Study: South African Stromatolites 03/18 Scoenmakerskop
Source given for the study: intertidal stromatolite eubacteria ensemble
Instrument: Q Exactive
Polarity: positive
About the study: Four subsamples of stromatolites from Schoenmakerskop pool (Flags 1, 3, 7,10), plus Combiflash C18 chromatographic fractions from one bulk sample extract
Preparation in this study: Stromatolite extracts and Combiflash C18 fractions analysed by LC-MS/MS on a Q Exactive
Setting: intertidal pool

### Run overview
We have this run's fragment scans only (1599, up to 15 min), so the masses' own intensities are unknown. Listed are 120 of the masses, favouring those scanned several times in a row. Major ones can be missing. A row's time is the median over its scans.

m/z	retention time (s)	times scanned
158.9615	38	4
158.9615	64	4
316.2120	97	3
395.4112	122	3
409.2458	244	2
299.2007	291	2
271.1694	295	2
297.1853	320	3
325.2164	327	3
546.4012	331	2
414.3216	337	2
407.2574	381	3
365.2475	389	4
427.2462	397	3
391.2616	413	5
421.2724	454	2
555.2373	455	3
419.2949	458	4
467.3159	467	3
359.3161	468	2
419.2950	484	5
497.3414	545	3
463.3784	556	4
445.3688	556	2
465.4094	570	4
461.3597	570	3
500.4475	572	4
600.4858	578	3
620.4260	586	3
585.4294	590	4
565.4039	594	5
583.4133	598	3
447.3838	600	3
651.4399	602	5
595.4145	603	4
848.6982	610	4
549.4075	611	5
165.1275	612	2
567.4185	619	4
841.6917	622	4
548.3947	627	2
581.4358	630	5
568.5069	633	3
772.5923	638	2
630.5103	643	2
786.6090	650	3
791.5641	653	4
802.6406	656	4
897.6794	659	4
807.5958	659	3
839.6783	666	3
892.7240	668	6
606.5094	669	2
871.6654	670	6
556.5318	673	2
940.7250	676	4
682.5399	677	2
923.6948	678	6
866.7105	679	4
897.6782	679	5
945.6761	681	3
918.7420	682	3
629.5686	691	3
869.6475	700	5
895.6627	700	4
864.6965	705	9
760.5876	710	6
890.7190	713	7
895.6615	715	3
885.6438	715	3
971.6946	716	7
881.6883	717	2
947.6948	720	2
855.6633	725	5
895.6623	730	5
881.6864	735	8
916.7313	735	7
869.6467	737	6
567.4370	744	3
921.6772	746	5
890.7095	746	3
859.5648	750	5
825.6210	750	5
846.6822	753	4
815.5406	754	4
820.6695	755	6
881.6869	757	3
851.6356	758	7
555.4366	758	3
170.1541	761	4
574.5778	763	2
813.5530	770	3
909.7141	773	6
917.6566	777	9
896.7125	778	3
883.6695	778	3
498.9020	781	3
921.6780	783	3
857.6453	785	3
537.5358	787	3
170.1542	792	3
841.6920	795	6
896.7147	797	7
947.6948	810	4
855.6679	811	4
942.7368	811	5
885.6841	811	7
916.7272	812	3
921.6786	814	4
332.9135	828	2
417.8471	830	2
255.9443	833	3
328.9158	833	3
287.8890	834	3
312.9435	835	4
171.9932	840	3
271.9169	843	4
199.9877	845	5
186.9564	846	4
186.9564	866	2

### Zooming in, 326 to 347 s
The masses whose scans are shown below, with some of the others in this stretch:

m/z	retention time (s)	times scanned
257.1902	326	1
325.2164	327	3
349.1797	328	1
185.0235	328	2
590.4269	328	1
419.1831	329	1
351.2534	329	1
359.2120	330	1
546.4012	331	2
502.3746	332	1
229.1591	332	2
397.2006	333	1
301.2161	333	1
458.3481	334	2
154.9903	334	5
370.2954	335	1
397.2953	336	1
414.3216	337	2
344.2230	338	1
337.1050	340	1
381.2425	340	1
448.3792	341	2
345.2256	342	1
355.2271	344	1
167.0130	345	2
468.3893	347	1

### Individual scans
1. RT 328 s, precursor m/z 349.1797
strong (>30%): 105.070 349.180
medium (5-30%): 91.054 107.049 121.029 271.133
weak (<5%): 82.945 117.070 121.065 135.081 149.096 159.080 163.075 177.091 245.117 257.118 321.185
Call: C23H25O3+; most likely C23H24O3 as [M+H]+. No structure assigned. Confidence 0.96.
Peaks: m/z 349.180 precursor; m/z 321.185 C22H25O2+; m/z 271.133 C17H19O3+; m/z 257.118 C16H17O3+; m/z 245.117 C15H17O3+; m/z 177.091 C11H13O2+; m/z 163.075 C10H11O2+; m/z 159.080 C11H11O+; m/z 149.096 C10H13O+; m/z 135.081 C9H11O+; m/z 121.065 C8H9O+; m/z 121.029 C7H5O2+; m/z 117.070 C9H9+; m/z 107.049 C7H7O+; m/z 105.070 C8H9+; m/z 91.054 C7H7+

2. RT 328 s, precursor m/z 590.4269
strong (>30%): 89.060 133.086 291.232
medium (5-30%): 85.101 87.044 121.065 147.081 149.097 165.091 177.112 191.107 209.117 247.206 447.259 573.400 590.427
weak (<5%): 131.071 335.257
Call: Tentatively CCCCCCCCCc1ccc(OCCOCCOCCOCCOCCOCCOCCOCCO)cc1 or a related isomer (C31H56O9, [M+NH4]+). Confidence 0.52. Likely class: Phenol ethers.
Chance of each structure for C31H56O9 [M+NH4]+: CCCCCCCCCc1ccc(OCCOCCOCCOCCOCCOCCOCCOCCO)cc1 0.30; CCCCCCC(C)(C)c1ccc(OCCOCCOCCOCCOCCOCCOCCOCCO)cc1 0.20; something else 0.50
Peaks: m/z 590.427 precursor; m/z 573.400 C31H57O9+; m/z 447.259 C22H39O9+; m/z 291.232 C19H31O2+; m/z 247.206 C17H27O+; m/z 209.117 C12H17O3+; m/z 191.107 C12H15O2+; m/z 165.091 C10H13O2+; m/z 149.097 C10H13O+; m/z 147.081 C10H11O+; m/z 131.071 C6H11O3+; m/z 121.065 C8H9O+; m/z 87.044 C4H7O2+; m/z 85.101 C6H13+

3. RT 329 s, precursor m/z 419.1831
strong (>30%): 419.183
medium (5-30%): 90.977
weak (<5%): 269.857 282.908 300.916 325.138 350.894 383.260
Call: The ion is C24H28NaO5+. Another ion of the same compound would help confirm this.

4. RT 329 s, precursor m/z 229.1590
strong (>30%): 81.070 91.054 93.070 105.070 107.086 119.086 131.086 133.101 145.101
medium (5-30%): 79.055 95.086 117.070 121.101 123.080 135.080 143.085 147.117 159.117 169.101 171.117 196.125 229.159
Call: The ion is C16H21O+. Confidence 0.99.
Peaks: m/z 229.159 precursor; m/z 196.125 C15H16+•; m/z 171.117 C13H15+; m/z 169.101 C13H13+; m/z 159.117 C12H15+; m/z 147.117 C11H15+; m/z 145.101 C11H13+; m/z 143.085 C11H11+; m/z 135.080 C9H11O+; m/z 133.101 C10H13+; m/z 131.086 C10H11+; m/z 123.080 C8H11O+; m/z 119.086 C9H11+; m/z 117.070 C9H9+; m/z 107.086 C8H11+; m/z 105.070 C8H9+; m/z 95.086 C7H11+; m/z 93.070 C7H9+; m/z 91.054 C7H7+; m/z 81.070 C6H9+; m/z 79.055 C6H7+

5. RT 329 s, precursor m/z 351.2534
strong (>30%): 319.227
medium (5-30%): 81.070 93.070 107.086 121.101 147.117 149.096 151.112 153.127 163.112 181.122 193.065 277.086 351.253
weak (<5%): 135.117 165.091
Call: The ion is C21H35O4+. Confidence 1.00.
Peaks: m/z 351.253 precursor; m/z 319.227 C20H31O3+; m/z 181.122 C11H17O2+; m/z 165.091 C10H13O2+; m/z 163.112 C11H15O+; m/z 153.127 C10H17O+; m/z 151.112 C10H15O+; m/z 149.096 C10H13O+; m/z 147.117 C11H15+; m/z 135.117 C10H15+; m/z 107.086 C8H11+; m/z 93.070 C7H9+; m/z 81.070 C6H9+

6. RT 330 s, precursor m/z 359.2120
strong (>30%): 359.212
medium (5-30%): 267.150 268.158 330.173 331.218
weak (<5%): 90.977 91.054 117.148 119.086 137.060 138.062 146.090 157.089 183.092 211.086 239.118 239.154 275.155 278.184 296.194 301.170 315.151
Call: C24H27N2O+; most likely C24H26N2O as [M+H]+. No structure assigned. Confidence 0.89.
Peaks: m/z 359.212 precursor; m/z 331.218 C23H27N2+; m/z 330.173 C22H22N2O+•; m/z 301.170 C21H21N2+; m/z 275.155 C19H19N2+; m/z 268.158 C17H20N2O+•; m/z 267.150 C17H19N2O+; m/z 239.154 C16H19N2+; m/z 239.118 C15H15N2O+; m/z 211.086 C13H11N2O+; m/z 183.092 C12H11N2+; m/z 157.089 C11H11N+•; m/z 119.086 C9H11+; m/z 91.054 C7H7+

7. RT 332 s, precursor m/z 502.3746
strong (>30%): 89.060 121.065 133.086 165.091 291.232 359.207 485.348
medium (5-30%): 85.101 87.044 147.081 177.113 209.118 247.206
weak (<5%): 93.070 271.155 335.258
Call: C27H52NO7+; most likely C27H48O7 as [M+NH4]+. No structure assigned. Confidence 1.00. Likely class: Benzene and substituted derivatives.
Chance of each structure for C27H48O7 [M+NH4]+: CCCCCCC(C)(C)c1ccc(OCCOCCOCCOCCOCCOCCO)cc1 0.21; CCCCCCCCCc1ccc(OCCOCCOCCOCCOCCOCCO)cc1 0.14; something else 0.65
Peaks: m/z 485.348 C27H49O7+; m/z 359.207 C18H31O7+; m/z 271.155 C14H23O5+; m/z 247.206 C17H27O+; m/z 209.118 C12H17O3+; m/z 165.091 C10H13O2+; m/z 147.081 C10H11O+; m/z 121.065 C8H9O+; m/z 93.070 C7H9+; m/z 87.044 C4H7O2+; m/z 85.101 C6H13+

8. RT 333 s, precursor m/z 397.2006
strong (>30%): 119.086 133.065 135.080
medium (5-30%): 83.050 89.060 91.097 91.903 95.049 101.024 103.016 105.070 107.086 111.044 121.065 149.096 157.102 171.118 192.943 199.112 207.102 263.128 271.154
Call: Ion formula probably C24H29O5+. Confidence 0.58.
Chance of each structure for C24H30O6 [M+H-H2O]+: Dimethyldibenzylidene sorbitol, Cc1ccc(C2OC3COC(c4ccc(C)c(C)c4)OC3C(C(O)CO)O2)cc1C 0.10; Cc1cc(C)cc(C2OC3COC(c4cc(C)cc(C)c4)OC3C(C(O)CO)O2)c1 0.03; something else 0.87
Peaks: m/z 271.154 C14H23O5+; m/z 263.128 C15H19O4+; m/z 207.102 C12H15O3+; m/z 199.112 C14H15O+; m/z 171.118 C13H15+; m/z 157.102 C12H13+; m/z 149.096 C10H13O+; m/z 135.080 C9H11O+; m/z 133.065 C9H9O+; m/z 121.065 C8H9O+; m/z 119.086 C9H11+; m/z 111.044 C6H7O2+; m/z 107.086 C8H11+; m/z 105.070 C8H9+; m/z 101.024 C4H5O3+; m/z 95.049 C6H7O+; m/z 83.050 C5H7O+

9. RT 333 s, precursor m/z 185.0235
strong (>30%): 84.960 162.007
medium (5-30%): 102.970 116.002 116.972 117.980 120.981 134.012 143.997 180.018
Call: Likely calcium adduct ion: CaC5H9N2O3+. Confidence 0.93.

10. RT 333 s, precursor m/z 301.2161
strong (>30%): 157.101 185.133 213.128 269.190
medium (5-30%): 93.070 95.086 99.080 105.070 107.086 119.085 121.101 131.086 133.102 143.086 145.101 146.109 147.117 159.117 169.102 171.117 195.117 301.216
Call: The ion is C20H29O2+. Confidence 0.99.
Chance of each structure for C20H28O2 [M+H]+: COC(=O)C=C(C)C=CC=CC=CC1=C(C)CCCC1(C)C 0.21; C=C(C=CC1=C(C)CCCC1(C)C)CC=CC=CC(=O)OC 0.06; COC(=O)C=C(C)C=CC=C(C)C=CC1=C(C)CCCC1C 0.05; something else 0.68
Peaks: m/z 301.216 precursor; m/z 269.190 C19H25O+; m/z 213.128 C15H17O+; m/z 185.133 C14H17+; m/z 171.117 C13H15+; m/z 169.102 C13H13+; m/z 159.117 C12H15+; m/z 157.101 C12H13+; m/z 147.117 C11H15+; m/z 146.109 C11H14+•; m/z 145.101 C11H13+; m/z 143.086 C11H11+; m/z 133.102 C10H13+; m/z 131.086 C10H11+; m/z 119.085 C9H11+; m/z 107.086 C8H11+; m/z 105.070 C8H9+; m/z 99.080 C6H11O+; m/z 95.086 C7H11+; m/z 93.070 C7H9+

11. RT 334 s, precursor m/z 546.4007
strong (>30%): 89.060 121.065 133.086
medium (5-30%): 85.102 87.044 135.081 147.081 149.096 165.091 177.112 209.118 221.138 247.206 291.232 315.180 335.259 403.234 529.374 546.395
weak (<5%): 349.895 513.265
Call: Tentatively CCCCCCCCCc1ccc(OCCOCCOCCOCCOCCOCCOCCO)cc1 or a related isomer (C29H52O8, [M+NH4]+). Confidence 0.52. Likely class: Benzene and substituted derivatives.
Chance of each structure for C29H52O8 [M+NH4]+: CCCCCCCCCc1ccc(OCCOCCOCCOCCOCCOCCOCCO)cc1 0.22; CCCCCCC(C)(C)c1ccc(OCCOCCOCCOCCOCCOCCOCCO)cc1 0.18; something else 0.60
Peaks: m/z 546.395 precursor; m/z 529.374 C29H53O8+; m/z 403.234 C20H35O8+; m/z 315.180 C16H27O6+; m/z 291.232 C19H31O2+; m/z 247.206 C17H27O+; m/z 209.118 C12H17O3+; m/z 165.091 C10H13O2+; m/z 149.096 C10H13O+; m/z 147.081 C10H11O+; m/z 135.081 C9H11O+; m/z 121.065 C8H9O+; m/z 87.044 C4H7O2+; m/z 85.102 C6H13+

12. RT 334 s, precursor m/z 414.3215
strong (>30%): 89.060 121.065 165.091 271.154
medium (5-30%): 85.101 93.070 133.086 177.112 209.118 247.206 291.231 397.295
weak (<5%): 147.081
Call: C23H44NO5+; most likely C23H40O5 as [M+NH4]+. No structure assigned. Confidence 1.00.
Peaks: m/z 397.295 C23H41O5+; m/z 271.154 C14H23O5+; m/z 209.118 C12H17O3+; m/z 165.091 C10H13O2+; m/z 147.081 C10H11O+; m/z 121.065 C8H9O+; m/z 93.070 C7H9+; m/z 85.101 C6H13+

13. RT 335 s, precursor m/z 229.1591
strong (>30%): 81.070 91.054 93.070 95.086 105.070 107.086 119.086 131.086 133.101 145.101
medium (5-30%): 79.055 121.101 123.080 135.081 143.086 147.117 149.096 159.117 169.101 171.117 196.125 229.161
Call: The ion is C16H21O+. Confidence 0.99.
Peaks: m/z 229.161 precursor; m/z 196.125 C15H16+•; m/z 171.117 C13H15+; m/z 169.101 C13H13+; m/z 159.117 C12H15+; m/z 149.096 C10H13O+; m/z 147.117 C11H15+; m/z 145.101 C11H13+; m/z 143.086 C11H11+; m/z 135.081 C9H11O+; m/z 133.101 C10H13+; m/z 131.086 C10H11+; m/z 123.080 C8H11O+; m/z 119.086 C9H11+; m/z 107.086 C8H11+; m/z 105.070 C8H9+; m/z 95.086 C7H11+; m/z 93.070 C7H9+; m/z 91.054 C7H7+; m/z 81.070 C6H9+; m/z 79.055 C6H7+

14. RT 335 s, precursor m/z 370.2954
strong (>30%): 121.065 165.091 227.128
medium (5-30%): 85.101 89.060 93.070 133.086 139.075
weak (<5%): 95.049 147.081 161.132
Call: C21H40NO4+; most likely C21H36O4 as [M+NH4]+. No structure assigned. Confidence 0.99. Likely class: Phenol ethers.
Chance of each structure for C21H36O4 [M+NH4]+: CCCCCCC(C)(C)c1ccc(OCCOCCOCCO)cc1 0.29; something else 0.71
Peaks: m/z 227.128 C12H19O4+; m/z 165.091 C10H13O2+; m/z 161.132 C12H17+; m/z 147.081 C10H11O+; m/z 139.075 C8H11O2+; m/z 121.065 C8H9O+; m/z 95.049 C6H7O+; m/z 93.070 C7H9+; m/z 85.101 C6H13+

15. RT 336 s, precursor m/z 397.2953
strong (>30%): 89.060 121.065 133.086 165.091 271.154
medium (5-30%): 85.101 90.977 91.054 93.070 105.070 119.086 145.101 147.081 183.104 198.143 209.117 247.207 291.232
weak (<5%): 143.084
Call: Comes out with scan 12, and together they fit one molecule, C23H40O5, as [M+NH4]+ there and [M+H]+ here. So this ion is probably C23H41O5+.
Chance of each structure for C23H40O5 [M+H]+: CCCCCCC(C)(C)c1ccc(OCCOCCOCCOCCO)cc1 0.25; nonoxynol 4, CCCCCCCCCc1ccc(OCCOCCOCCOCCO)cc1 0.19; something else 0.56
Peaks: m/z 291.232 C19H31O2+; m/z 271.154 C14H23O5+; m/z 209.117 C12H17O3+; m/z 165.091 C10H13O2+; m/z 147.081 C10H11O+; m/z 145.101 C11H13+; m/z 121.065 C8H9O+; m/z 119.086 C9H11+; m/z 105.070 C8H9+; m/z 93.070 C7H9+; m/z 91.054 C7H7+; m/z 85.101 C6H13+

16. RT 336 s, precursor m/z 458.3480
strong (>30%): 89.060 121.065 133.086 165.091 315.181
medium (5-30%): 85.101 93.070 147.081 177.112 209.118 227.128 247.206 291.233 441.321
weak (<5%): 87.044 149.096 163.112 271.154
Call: C25H48NO6+; most likely C25H44O6 as [M+NH4]+. No structure assigned. Confidence 1.00. Likely class: Benzene and substituted derivatives.
Chance of each structure for C25H44O6 [M+NH4]+: CCCCCCC(C)(C)c1ccc(OCCOCCOCCOCCOCCO)cc1 0.28; CCCCCCCCCc1ccc(OCCOCCOCCOCCOCCO)cc1 0.14; something else 0.58
Peaks: m/z 441.321 C25H45O6+; m/z 315.181 C16H27O6+; m/z 271.154 C14H23O5+; m/z 247.206 C17H27O+; m/z 227.128 C12H19O4+; m/z 209.118 C12H17O3+; m/z 165.091 C10H13O2+; m/z 163.112 C11H15O+; m/z 149.096 C10H13O+; m/z 147.081 C10H11O+; m/z 121.065 C8H9O+; m/z 93.070 C7H9+; m/z 87.044 C4H7O2+; m/z 85.101 C6H13+

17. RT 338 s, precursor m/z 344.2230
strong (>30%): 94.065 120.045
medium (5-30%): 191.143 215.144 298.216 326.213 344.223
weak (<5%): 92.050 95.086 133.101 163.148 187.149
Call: C21H30NO3+; most likely C21H29NO3 as [M+H]+. No structure assigned. Confidence 0.86.
Peaks: m/z 344.223 precursor; m/z 326.213 C21H28NO2+; m/z 298.216 C20H28NO+; m/z 215.144 C15H19O+; m/z 191.143 C13H19O+; m/z 187.149 C14H19+; m/z 163.148 C12H19+; m/z 133.101 C10H13+; m/z 120.045 C7H6NO+; m/z 95.086 C7H11+; m/z 94.065 C6H8N+; m/z 92.050 C6H6N+

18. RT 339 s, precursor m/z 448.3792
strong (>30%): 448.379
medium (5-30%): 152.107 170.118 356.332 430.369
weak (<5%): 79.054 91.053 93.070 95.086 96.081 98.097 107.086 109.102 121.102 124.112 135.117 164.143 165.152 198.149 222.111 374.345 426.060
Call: The ion is C28H50NO3+. Confidence 0.98.
Peaks: m/z 448.379 precursor; m/z 430.369 C28H48NO2+; m/z 356.332 C25H42N+; m/z 198.149 C11H20NO2+; m/z 170.118 C9H16NO2+; m/z 164.143 C11H18N+; m/z 152.107 C9H14NO+; m/z 135.117 C10H15+; m/z 124.112 C8H14N+; m/z 109.102 C8H13+; m/z 107.086 C8H11+; m/z 98.097 C6H12N+; m/z 96.081 C6H10N+; m/z 95.086 C7H11+; m/z 93.070 C7H9+; m/z 79.054 C6H7+

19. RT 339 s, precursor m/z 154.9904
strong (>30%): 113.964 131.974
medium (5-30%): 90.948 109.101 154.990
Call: Likely iron adduct ion: FeC4H7N2O+. Confidence 0.92.

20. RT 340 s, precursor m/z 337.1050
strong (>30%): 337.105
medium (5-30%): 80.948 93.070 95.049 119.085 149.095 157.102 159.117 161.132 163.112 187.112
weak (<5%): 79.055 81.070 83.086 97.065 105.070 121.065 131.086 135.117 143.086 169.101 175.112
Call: Ion formula probably C18H18NaO5+. The call may need more than this one scan. Confidence 0.74.
Peaks: m/z 337.105 precursor; m/z 187.112 C13H15O+; m/z 175.112 C12H15O+; m/z 169.101 C13H13+; m/z 163.112 C11H15O+; m/z 159.117 C12H15+; m/z 157.102 C12H13+; m/z 149.095 C10H13O+; m/z 143.086 C11H11+; m/z 135.117 C10H15+; m/z 131.086 C10H11+; m/z 121.065 C8H9O+; m/z 119.085 C9H11+; m/z 105.070 C8H9+; m/z 97.065 C6H9O+; m/z 95.049 C6H7O+; m/z 93.070 C7H9+; m/z 83.086 C6H11+; m/z 81.070 C6H9+; m/z 79.055 C6H7+

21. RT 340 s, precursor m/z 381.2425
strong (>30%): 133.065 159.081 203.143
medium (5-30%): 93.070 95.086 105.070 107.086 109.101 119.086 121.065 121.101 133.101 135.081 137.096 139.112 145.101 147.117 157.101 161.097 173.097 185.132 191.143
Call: The ion is C25H33O3+. Confidence 0.99. Likely class: Prenol lipids.
Peaks: m/z 203.143 C14H19O+; m/z 191.143 C13H19O+; m/z 185.132 C14H17+; m/z 173.097 C12H13O+; m/z 161.097 C11H13O+; m/z 159.081 C11H11O+; m/z 157.101 C12H13+; m/z 147.117 C11H15+; m/z 145.101 C11H13+; m/z 139.112 C9H15O+; m/z 137.096 C9H13O+; m/z 135.081 C9H11O+; m/z 133.101 C10H13+; m/z 133.065 C9H9O+; m/z 121.065 C8H9O+; m/z 119.086 C9H11+; m/z 109.101 C8H13+; m/z 107.086 C8H11+; m/z 105.070 C8H9+; m/z 95.086 C7H11+; m/z 93.070 C7H9+

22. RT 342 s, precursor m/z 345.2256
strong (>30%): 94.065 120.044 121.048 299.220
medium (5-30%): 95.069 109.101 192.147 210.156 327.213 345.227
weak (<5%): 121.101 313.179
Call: C21H30NO3+; most likely C21H29NO3 as [M+H]+. No structure assigned. The selected precursor is its M+1 isotope peak. Confidence 0.78.

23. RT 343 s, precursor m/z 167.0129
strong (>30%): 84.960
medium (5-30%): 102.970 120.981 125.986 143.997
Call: Reads as inorganic or metal-containing ion. Confidence 0.80.

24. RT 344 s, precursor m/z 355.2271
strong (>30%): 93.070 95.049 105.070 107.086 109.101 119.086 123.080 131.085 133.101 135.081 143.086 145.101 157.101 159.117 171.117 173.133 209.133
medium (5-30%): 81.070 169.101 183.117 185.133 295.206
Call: The ion is C23H31O3+. Confidence 0.99.
Peaks: m/z 295.206 C21H27O+; m/z 209.133 C16H17+; m/z 185.133 C14H17+; m/z 183.117 C14H15+; m/z 173.133 C13H17+; m/z 171.117 C13H15+; m/z 169.101 C13H13+; m/z 159.117 C12H15+; m/z 157.101 C12H13+; m/z 145.101 C11H13+; m/z 143.086 C11H11+; m/z 135.081 C9H11O+; m/z 133.101 C10H13+; m/z 131.085 C10H11+; m/z 123.080 C8H11O+; m/z 119.086 C9H11+; m/z 109.101 C8H13+; m/z 107.086 C8H11+; m/z 105.070 C8H9+; m/z 95.049 C6H7O+; m/z 93.070 C7H9+; m/z 81.070 C6H9+

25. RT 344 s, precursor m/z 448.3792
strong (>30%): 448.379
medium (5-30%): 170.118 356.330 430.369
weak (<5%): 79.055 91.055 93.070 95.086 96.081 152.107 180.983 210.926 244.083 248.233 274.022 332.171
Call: The ion is C28H50NO3+. Confidence 0.98.
Peaks: m/z 448.379 precursor; m/z 430.369 C28H48NO2+; m/z 356.330 C25H42N+; m/z 170.118 C9H16NO2+; m/z 152.107 C9H14NO+; m/z 96.081 C6H10N+; m/z 95.086 C7H11+; m/z 93.070 C7H9+; m/z 91.055 C7H7+; m/z 79.055 C6H7+

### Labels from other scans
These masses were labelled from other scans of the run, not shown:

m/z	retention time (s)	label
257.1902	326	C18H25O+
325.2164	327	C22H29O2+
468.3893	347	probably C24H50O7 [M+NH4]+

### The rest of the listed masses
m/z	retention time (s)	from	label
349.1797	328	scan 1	probably C23H24O3 [M+H]+
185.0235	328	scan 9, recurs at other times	probably a calcium adduct ion (perhaps background, or a peak's tail)
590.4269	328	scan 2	tentatively CCCCCCCCCc1ccc(OCCOCCOCCOCCOCCOCCOCCOCCO)cc1 or an isomer, C31H56O9 [M+NH4]+, usually a lab contaminant
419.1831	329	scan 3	probably C24H28NaO5+
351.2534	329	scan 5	C21H35O4+
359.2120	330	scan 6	probably C24H26N2O [M+H]+
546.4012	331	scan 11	tentatively CCCCCCCCCc1ccc(OCCOCCOCCOCCOCCOCCOCCO)cc1 or an isomer, C29H52O8 [M+NH4]+, usually a lab contaminant
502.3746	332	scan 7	probably C27H48O7 [M+NH4]+, in a PEG-type series, so probably a contaminant
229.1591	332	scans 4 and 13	C16H21O+
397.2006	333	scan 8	tentatively C24H29O5+
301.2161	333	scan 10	C20H29O2+
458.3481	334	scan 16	probably C25H44O6 [M+NH4]+, in a PEG-type series, so probably a contaminant
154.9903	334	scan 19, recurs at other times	probably an iron adduct ion (perhaps background, or a peak's tail)
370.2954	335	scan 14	probably C21H36O4 [M+NH4]+, in a PEG-type series, so probably a contaminant
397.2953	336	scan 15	probably C23H40O5 [M+H]+
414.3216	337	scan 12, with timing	probably [M+NH4]+ of the molecule that gives 397.2953 (C23H40O5)
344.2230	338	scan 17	probably C21H29NO3 [M+H]+
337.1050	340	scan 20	tentatively C18H18NaO5+
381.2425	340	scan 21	C25H33O3+
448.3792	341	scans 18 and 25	C28H50NO3+
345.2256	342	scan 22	perhaps an isotope peak of C21H30NO3+
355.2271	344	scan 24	C23H31O3+
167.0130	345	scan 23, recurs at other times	probably an inorganic or metal-containing ion (perhaps background, or a peak's tail)

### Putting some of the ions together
- At 336 s, 2 masses probably come from one molecule, C23H40O5: 397.2953 [M+H]+ and 414.3216 [M+NH4]+.